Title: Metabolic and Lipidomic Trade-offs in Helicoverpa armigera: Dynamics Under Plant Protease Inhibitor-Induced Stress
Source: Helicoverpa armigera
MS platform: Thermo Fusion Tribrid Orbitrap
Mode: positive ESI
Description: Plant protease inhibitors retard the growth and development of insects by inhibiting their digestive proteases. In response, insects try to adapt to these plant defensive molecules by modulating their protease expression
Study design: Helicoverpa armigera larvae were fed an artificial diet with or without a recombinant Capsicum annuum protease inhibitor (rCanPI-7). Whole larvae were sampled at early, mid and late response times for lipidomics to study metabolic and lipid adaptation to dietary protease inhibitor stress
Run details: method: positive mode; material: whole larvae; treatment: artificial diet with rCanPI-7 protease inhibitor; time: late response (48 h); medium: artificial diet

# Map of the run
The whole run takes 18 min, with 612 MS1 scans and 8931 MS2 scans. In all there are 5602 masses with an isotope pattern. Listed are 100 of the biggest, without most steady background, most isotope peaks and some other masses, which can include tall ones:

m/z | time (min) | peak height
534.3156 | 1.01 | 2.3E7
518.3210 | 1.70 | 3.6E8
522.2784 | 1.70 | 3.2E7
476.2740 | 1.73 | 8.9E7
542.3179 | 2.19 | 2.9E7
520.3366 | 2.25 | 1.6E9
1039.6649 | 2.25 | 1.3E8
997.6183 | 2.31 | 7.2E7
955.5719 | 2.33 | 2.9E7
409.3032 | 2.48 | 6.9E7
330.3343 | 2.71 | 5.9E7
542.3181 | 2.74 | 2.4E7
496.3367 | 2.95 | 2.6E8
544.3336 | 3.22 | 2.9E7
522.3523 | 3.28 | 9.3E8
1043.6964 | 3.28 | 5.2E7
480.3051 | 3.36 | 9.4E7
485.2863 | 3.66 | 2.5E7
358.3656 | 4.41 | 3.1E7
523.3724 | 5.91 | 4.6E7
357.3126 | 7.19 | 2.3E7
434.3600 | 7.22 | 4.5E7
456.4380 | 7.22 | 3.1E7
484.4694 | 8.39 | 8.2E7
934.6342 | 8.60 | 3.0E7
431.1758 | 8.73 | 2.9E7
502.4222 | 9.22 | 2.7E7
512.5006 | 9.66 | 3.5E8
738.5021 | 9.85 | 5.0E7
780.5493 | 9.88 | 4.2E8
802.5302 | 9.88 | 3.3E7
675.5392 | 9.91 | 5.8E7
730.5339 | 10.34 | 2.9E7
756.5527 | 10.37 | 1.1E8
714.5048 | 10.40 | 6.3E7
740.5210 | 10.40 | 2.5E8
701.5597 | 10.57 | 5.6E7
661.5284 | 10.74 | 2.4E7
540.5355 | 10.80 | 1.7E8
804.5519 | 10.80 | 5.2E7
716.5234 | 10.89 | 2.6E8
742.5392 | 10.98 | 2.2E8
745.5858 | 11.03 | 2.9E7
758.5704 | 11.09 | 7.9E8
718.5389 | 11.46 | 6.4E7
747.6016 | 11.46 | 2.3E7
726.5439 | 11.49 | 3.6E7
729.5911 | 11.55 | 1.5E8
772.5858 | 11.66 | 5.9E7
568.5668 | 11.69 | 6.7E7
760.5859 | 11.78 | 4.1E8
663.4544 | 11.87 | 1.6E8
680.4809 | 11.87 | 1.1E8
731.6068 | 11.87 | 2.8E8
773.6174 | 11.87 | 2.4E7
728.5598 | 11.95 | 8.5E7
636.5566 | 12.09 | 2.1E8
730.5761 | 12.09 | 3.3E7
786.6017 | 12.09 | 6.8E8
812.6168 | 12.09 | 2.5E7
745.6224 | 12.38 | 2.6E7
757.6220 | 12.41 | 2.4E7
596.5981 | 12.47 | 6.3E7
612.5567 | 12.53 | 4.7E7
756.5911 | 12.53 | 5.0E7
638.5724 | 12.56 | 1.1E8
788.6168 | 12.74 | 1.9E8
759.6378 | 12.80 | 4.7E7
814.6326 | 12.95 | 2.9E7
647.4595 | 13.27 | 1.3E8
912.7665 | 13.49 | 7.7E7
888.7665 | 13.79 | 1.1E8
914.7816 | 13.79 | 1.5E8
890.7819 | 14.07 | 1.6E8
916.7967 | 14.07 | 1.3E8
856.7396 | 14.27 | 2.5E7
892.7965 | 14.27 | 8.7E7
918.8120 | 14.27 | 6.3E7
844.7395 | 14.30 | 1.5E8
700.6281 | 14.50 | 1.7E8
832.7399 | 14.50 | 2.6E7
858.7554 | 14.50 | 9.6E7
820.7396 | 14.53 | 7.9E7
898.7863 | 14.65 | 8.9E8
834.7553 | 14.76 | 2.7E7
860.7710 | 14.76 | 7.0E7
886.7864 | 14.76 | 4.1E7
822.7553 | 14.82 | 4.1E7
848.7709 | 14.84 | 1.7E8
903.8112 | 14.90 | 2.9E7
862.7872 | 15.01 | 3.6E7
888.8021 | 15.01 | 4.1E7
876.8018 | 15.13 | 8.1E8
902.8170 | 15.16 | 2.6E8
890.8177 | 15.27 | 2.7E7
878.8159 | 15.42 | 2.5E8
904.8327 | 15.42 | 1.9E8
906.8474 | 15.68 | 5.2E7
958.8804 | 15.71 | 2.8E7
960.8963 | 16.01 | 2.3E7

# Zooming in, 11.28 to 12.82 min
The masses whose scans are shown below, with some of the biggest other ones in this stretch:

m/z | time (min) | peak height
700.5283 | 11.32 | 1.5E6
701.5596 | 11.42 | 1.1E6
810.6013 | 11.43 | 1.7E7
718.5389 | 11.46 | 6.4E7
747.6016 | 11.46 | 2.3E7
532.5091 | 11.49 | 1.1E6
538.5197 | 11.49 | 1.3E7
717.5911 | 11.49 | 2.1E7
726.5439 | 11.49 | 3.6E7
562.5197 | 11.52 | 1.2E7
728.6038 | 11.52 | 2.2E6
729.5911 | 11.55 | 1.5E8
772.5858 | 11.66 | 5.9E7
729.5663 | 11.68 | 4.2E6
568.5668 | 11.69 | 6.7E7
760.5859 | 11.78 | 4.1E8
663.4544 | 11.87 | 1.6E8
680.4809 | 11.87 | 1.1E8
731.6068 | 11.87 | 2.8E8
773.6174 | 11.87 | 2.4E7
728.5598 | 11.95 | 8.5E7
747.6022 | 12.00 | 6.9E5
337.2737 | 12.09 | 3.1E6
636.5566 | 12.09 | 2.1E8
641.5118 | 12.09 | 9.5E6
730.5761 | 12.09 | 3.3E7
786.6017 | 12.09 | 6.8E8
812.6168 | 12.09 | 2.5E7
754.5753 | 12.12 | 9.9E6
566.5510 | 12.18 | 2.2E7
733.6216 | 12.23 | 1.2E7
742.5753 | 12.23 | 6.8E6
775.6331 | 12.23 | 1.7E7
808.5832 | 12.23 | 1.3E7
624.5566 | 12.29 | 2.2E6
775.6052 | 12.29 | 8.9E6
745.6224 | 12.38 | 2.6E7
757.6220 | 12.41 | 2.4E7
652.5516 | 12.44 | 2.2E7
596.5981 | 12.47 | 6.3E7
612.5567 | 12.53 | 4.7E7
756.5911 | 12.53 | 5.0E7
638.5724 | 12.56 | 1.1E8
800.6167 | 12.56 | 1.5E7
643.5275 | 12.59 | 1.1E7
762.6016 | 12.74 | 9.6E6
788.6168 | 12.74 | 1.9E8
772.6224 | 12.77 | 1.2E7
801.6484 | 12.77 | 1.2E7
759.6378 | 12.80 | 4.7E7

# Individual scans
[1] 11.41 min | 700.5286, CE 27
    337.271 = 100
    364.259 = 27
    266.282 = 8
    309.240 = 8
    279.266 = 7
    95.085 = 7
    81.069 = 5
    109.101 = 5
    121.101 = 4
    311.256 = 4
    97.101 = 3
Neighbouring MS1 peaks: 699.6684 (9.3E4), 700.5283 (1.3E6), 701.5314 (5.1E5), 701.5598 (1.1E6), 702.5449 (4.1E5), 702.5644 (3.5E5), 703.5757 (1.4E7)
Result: PE O-34:3, C39H74NO7P, [M+H]+ (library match). Only the total of carbons and double bonds is known. Belongs to ether phosphatidylethanolamine.
Peak formulas, by exact mass: 337.271 C21H37O3+; 266.282 C18H36N+; 121.101 C9H13+; 109.101 C8H13+; 97.101 C7H13+; 95.085 C7H11+

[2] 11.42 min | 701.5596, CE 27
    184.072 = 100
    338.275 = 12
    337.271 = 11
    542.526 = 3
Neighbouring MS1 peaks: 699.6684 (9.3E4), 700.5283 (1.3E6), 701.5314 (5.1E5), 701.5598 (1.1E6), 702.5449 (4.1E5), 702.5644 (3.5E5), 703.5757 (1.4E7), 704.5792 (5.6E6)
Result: Level 3: SM 34:2;O2 | C39H77N2O6P | [M+H]+.
Peak formulas, by exact mass: 337.271 C21H37O3+; 184.072 C5H15NO4P+

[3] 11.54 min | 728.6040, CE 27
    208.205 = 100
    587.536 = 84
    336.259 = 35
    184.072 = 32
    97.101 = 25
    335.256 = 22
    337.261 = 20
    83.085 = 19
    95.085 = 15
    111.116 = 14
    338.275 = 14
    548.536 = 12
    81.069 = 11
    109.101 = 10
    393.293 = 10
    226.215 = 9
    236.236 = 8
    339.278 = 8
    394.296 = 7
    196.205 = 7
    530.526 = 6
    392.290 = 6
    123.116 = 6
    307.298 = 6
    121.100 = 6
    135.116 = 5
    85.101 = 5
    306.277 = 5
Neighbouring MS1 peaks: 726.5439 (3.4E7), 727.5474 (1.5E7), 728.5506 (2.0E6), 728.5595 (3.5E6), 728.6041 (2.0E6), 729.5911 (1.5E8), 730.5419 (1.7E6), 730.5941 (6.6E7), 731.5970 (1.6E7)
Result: Low-mass fragments fit 111.116 C8H15+, 109.101 C8H13+, 97.101 C7H13+, 95.085 C7H11+, 85.101 C6H13+, 83.085 C6H11+, 81.069 C6H9+. The spectrum may be mixed.

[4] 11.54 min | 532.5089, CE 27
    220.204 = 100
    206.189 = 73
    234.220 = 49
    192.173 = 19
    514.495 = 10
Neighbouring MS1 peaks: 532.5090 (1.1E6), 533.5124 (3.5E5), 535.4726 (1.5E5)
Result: Composition C35H66NO2+; not identified further. Likely class: Fatty Acyls.
Peak formulas, by exact mass: 514.495 C35H64NO+; 234.220 C16H28N+; 220.204 C15H26N+; 206.189 C14H24N+; 192.173 C13H22N+

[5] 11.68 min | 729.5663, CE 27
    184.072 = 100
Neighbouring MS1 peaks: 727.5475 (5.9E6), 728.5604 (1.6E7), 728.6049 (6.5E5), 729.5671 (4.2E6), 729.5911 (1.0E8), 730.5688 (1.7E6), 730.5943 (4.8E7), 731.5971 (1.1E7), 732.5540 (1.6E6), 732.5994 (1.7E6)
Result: Tentative composition C41H79NO7P+. The selected precursor is its M+1 isotope peak. The spectrum may be mixed.

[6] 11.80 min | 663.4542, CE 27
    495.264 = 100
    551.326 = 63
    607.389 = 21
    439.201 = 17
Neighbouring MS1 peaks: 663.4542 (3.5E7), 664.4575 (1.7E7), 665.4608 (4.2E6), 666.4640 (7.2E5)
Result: Level 2: Tris(2,4-di-tert-butylphenyl)phosphate | C42H63O4P | [M+H]+ | CC(C)(C)c1ccc(OP(=O)(Oc2ccc(C(C)(C)C)cc2C(C)(C)C)Oc2ccc(C(C)(C)C)cc2C(C)(C)C)c(C(C)(C)C)c1 Isomers are not excluded. Belongs to Organic phosphoric acids and derivatives.
Peak formulas, by exact mass: 607.389 C38H56O4P+; 551.326 C34H48O4P+; 495.264 C30H40O4P+; 439.201 C26H32O4P+

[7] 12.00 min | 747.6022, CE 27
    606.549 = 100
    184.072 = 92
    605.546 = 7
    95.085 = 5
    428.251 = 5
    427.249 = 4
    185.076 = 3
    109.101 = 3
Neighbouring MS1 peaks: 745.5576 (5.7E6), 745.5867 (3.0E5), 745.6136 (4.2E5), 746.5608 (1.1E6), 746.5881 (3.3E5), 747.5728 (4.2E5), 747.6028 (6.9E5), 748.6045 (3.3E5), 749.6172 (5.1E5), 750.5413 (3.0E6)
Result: Tentative composition C41H84N2O7P+. Another ion of the same compound would help confirm this.
Peak formulas, by exact mass: 184.072 C5H15NO4P+; 95.085 C7H11+

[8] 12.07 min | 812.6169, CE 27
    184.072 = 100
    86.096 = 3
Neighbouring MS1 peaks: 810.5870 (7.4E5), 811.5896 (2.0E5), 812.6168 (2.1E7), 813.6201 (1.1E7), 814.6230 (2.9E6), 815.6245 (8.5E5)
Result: Lipid PC 38:3 (C46H86NO8P, [M+H]+); chains and positions are not fixed.
Peak formulas, by exact mass: 184.072 C5H15NO4P+

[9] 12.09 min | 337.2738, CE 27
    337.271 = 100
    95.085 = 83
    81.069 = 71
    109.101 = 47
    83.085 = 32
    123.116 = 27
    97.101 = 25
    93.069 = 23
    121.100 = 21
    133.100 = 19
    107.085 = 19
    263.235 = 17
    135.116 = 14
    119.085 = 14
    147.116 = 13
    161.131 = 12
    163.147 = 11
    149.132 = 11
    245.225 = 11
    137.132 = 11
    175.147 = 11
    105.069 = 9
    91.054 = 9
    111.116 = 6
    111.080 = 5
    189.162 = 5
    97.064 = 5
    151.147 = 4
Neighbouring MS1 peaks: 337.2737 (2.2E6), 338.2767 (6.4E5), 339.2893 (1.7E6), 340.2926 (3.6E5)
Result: Composition C21H37O3+; not identified further. May be an in-source fragment.
Peak formulas, by exact mass: 337.271 C21H37O3+ precursor; 263.235 C18H31O+; 245.225 C18H29+; 189.162 C14H21+; 175.147 C13H19+; 163.147 C12H19+; 161.131 C12H17+; 151.147 C11H19+; 149.132 C11H17+; 147.116 C11H15+; 137.132 C10H17+; 135.116 C10H15+; 133.100 C10H13+; 123.116 C9H15+; 121.100 C9H13+; 119.085 C9H11+; 111.116 C8H15+; 111.080 C7H11O+; 109.101 C8H13+; 107.085 C8H11+; 105.069 C8H9+; 97.101 C7H13+; 97.064 C6H9O+; 95.085 C7H11+; 93.069 C7H9+; 91.054 C7H7+; 83.085 C6H11+; 81.069 C6H9+

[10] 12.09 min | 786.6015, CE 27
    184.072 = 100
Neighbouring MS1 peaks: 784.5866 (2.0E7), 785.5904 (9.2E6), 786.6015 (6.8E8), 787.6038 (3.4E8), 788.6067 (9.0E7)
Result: Composition C44H85NO8P+; not identified further. Likely class: Glycerophospholipids.
Peak formulas, by exact mass: 184.072 C5H15NO4P+

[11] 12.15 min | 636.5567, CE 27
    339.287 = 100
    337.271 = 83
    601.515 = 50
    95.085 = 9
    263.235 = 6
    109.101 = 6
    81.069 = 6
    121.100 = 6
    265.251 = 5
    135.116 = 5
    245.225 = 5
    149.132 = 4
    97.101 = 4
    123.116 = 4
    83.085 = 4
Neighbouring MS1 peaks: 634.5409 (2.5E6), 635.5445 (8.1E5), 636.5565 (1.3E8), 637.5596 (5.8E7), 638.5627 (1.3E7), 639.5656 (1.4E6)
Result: diacylglycerol; DG 18:1_18:2; C39H70O5; [M+NH4]+.
Peak formulas, by exact mass: 601.515 C39H69O4+; 339.287 C21H39O3+; 337.271 C21H37O3+; 265.251 C18H33O+; 263.235 C18H31O+; 245.225 C18H29+; 149.132 C11H17+; 135.116 C10H15+; 121.100 C9H13+; 109.101 C8H13+; 97.101 C7H13+; 95.085 C7H11+; 81.069 C6H9+

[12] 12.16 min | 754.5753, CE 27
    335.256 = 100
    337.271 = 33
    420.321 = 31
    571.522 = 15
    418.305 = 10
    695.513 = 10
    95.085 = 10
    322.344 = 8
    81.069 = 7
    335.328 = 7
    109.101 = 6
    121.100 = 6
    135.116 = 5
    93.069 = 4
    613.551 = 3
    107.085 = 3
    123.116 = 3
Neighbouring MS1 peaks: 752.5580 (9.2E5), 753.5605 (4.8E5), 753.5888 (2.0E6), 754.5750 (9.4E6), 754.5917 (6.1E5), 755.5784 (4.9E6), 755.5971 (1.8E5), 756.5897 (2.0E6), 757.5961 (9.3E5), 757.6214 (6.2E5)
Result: Composition C43H81NO7P+; not identified further. Likely class: Glycerophospholipids.
Peak formulas, by exact mass: 420.321 C22H47NO4P+; 418.305 C22H45NO4P+; 337.271 C21H37O3+; 335.328 C23H43O+; 335.256 C21H35O3+; 322.344 C22H44N+; 135.116 C10H15+; 121.100 C9H13+; 109.101 C8H13+; 95.085 C7H11+; 81.069 C6H9+

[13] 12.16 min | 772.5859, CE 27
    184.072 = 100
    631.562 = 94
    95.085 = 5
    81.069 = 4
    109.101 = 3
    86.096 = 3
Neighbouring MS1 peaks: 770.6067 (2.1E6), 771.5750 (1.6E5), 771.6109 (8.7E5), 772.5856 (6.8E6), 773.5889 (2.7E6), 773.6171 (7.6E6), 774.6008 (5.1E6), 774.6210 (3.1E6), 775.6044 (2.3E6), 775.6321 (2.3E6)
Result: Composition C43H83NO8P+; not identified further. Likely class: Glycerophospholipids.
Peak formulas, by exact mass: 631.562 C41H75O4+; 184.072 C5H15NO4P+; 95.085 C7H11+

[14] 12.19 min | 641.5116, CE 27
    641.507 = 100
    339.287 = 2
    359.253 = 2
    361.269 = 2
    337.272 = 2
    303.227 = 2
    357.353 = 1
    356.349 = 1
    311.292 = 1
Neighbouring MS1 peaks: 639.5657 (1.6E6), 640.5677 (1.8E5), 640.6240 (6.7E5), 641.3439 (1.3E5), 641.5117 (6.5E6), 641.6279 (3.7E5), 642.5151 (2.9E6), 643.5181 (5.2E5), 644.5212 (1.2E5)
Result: Comes out with scan 11, and the two masses fit one molecule, C39H70O5, as [M+NH4]+ there and [M+Na]+ here. So this ion is probably C39H70NaO5+.
Peak formulas, by exact mass: 641.507 C39H70NaO5+ precursor; 311.292 C20H39O2+

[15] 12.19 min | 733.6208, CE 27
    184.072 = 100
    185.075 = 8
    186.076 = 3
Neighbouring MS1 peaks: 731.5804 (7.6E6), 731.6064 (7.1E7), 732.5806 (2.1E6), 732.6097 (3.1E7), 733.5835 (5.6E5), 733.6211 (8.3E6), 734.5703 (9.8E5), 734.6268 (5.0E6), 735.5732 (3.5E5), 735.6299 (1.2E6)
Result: Level 3: SM 36:0;O2 | C41H85N2O6P | [M+H]+.
Peak formulas, by exact mass: 184.072 C5H15NO4P+

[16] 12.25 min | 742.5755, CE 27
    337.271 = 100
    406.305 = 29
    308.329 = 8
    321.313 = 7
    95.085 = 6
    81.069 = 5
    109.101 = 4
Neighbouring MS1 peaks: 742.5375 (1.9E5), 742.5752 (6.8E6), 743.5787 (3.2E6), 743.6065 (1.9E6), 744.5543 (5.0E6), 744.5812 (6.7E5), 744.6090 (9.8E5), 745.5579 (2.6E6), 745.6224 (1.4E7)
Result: Composition C42H81NO7P+; not identified further. Likely class: Glycerophospholipids.
Peak formulas, by exact mass: 337.271 C21H37O3+; 321.313 C22H41O+; 308.329 C21H42N+; 95.085 C7H11+; 81.069 C6H9+

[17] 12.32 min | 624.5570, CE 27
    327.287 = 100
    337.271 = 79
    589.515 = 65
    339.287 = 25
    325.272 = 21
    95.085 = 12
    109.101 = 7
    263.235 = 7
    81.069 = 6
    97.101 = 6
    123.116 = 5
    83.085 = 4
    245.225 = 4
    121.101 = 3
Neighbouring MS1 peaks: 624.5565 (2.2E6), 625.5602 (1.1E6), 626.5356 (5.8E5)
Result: The fragments point to diacylglycerol: DG 17:0_18:2, C38H70O5, [M+NH4]+. Double-bond positions are not determined.
Peak formulas, by exact mass: 589.515 C38H69O4+; 339.287 C21H39O3+; 337.271 C21H37O3+; 327.287 C20H39O3+; 325.272 C20H37O3+; 263.235 C18H31O+; 245.225 C18H29+; 123.116 C9H15+; 109.101 C8H13+; 97.101 C7H13+; 95.085 C7H11+; 83.085 C6H11+; 81.069 C6H9+

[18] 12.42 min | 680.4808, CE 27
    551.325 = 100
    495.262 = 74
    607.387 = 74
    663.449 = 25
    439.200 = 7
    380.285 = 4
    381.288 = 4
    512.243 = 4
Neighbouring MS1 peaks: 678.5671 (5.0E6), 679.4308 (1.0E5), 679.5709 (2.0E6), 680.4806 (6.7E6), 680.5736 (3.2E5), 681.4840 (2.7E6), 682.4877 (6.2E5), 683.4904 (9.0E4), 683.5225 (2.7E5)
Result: This mass peaks at the same time as that of scan 6, and the two masses fit one molecule, C42H63O4P, as [M+H]+ there and [M+NH4]+ here. Likely Tris(2,4-di-tert-butylphenyl)phosphate, CC(C)(C)c1ccc(OP(=O)(Oc2ccc(C(C)(C)C)cc2C(C)(C)C)Oc2ccc(C(C)(C)C)cc2C(C)(C)C)c(C(C)(C)C)c1 or a close isomer (C42H63O4P, [M+NH4]+). Likely class: Organic phosphoric acids and derivatives.
Peak formulas, by exact mass: 663.449 C42H64O4P+; 607.387 C38H56O4P+; 551.325 C34H48O4P+; 495.262 C30H40O4P+; 439.200 C26H32O4P+
Candidates for C42H63O4P [M+NH4]+, with the chance of each: Tris(2,4-di-tert-butylphenyl)phosphate, CC(C)(C)c1ccc(OP(=O)(Oc2ccc(C(C)(C)C)cc2C(C)(C)C)Oc2ccc(C(C)(C)C)cc2C(C)(C)C)c(C(C)(C)C)c1, p=0.35; tris(3,5-ditert-butylphenyl) phosphate, CC(C)(C)c1cc(OP(=O)(Oc2cc(C(C)(C)C)cc(C(C)(C)C)c2)Oc2cc(C(C)(C)C)cc(C(C)(C)C)c2)cc(C(C)(C)C)c1, p=0.04; other, p=0.61

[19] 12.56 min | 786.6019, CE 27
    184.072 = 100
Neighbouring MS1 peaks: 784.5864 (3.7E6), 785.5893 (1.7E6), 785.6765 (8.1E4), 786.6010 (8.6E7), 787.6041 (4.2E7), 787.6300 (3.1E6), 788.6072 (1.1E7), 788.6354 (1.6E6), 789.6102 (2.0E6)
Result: Composition C44H85NO8P+; not identified further. Likely class: Glycerophospholipids.
Peak formulas, by exact mass: 184.072 C5H15NO4P+

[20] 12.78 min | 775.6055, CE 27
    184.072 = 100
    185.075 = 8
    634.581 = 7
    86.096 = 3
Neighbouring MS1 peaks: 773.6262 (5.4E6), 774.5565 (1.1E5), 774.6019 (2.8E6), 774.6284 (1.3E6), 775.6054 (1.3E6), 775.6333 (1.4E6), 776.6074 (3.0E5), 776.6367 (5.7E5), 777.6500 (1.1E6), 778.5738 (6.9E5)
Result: Tentative composition C43H86N2O7P+. The selected precursor is its M+2 isotope peak. The spectrum may be mixed.

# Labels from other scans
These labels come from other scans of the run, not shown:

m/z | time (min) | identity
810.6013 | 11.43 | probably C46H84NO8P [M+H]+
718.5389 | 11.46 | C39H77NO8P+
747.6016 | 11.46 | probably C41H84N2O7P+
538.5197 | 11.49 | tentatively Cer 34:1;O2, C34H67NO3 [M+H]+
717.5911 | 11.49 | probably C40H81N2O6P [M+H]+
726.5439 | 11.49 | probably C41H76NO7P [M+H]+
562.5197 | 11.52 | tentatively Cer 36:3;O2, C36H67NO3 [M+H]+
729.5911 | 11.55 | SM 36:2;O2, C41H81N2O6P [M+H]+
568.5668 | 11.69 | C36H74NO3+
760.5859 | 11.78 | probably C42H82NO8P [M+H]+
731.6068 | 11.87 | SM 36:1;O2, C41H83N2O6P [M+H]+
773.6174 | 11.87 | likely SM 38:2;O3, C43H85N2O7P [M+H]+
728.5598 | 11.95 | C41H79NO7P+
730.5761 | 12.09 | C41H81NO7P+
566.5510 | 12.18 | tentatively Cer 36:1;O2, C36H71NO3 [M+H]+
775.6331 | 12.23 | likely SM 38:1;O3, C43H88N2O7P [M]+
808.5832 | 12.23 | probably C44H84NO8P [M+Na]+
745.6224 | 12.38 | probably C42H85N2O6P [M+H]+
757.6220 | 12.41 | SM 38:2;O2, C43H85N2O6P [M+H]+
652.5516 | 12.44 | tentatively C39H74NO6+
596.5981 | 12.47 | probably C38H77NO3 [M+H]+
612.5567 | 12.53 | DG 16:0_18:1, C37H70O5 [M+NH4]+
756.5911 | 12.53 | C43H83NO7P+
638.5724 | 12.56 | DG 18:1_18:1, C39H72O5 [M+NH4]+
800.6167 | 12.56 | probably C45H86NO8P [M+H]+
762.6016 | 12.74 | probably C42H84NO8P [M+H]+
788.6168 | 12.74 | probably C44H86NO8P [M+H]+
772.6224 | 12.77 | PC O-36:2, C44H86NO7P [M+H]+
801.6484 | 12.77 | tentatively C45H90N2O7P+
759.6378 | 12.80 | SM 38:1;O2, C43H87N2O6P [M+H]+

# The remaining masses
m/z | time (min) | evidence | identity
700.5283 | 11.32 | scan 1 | putatively PE O-34:3, C39H74NO7P [M+H]+
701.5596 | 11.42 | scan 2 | SM 34:2;O2, C39H77N2O6P [M+H]+
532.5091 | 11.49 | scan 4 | C35H66NO2+
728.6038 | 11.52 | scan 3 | no label
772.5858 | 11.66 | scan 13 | C43H83NO8P+
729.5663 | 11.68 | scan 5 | perhaps an isotope peak of C41H79NO7P+
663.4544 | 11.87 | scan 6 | putatively Tris(2,4-di-tert-butylphenyl)phosphate, C42H63O4P [M+H]+, usually a lab contaminant
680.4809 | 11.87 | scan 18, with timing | probably [M+NH4]+ of the molecule that gives 663.4544 (putatively Tris(2,4-di-tert-butylphenyl)phosphate), usually a lab contaminant
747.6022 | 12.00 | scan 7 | tentatively C41H84N2O7P+
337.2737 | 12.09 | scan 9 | C21H37O3+
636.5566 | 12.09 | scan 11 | DG 18:1_18:2, C39H70O5 [M+NH4]+
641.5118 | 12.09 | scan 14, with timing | probably [M+Na]+ of the molecule that gives 636.5566 (DG 18:1_18:2)
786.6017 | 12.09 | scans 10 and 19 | C44H85NO8P+
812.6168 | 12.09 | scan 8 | PC 38:3, C46H86NO8P [M+H]+
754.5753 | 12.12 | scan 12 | C43H81NO7P+
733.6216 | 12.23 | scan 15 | SM 36:0;O2, C41H85N2O6P [M+H]+
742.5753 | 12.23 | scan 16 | C42H81NO7P+
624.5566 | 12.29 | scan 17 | DG 17:0_18:2, C38H70O5 [M+NH4]+
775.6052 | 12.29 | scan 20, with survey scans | probably an isotope peak of 774.6017
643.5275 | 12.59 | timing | probably [M+Na]+ of the molecule that gives 638.5724 (DG 18:1_18:1)

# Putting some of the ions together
- At 11.87 min, 2 masses probably come from one molecule, putatively Tris(2,4-di-tert-butylphenyl)phosphate (C42H63O4P), usually a lab contaminant: 663.4544 [M+H]+ and 680.4809 [M+NH4]+.
- At 12.09 min, 2 masses probably come from one molecule, DG 18:1_18:2 (C39H70O5): 636.5566 [M+NH4]+ and 641.5118 [M+Na]+.
- At 12.56 min, 2 masses probably come from one molecule, DG 18:1_18:1 (C39H72O5): 638.5724 [M+NH4]+ and 643.5275 [M+Na]+.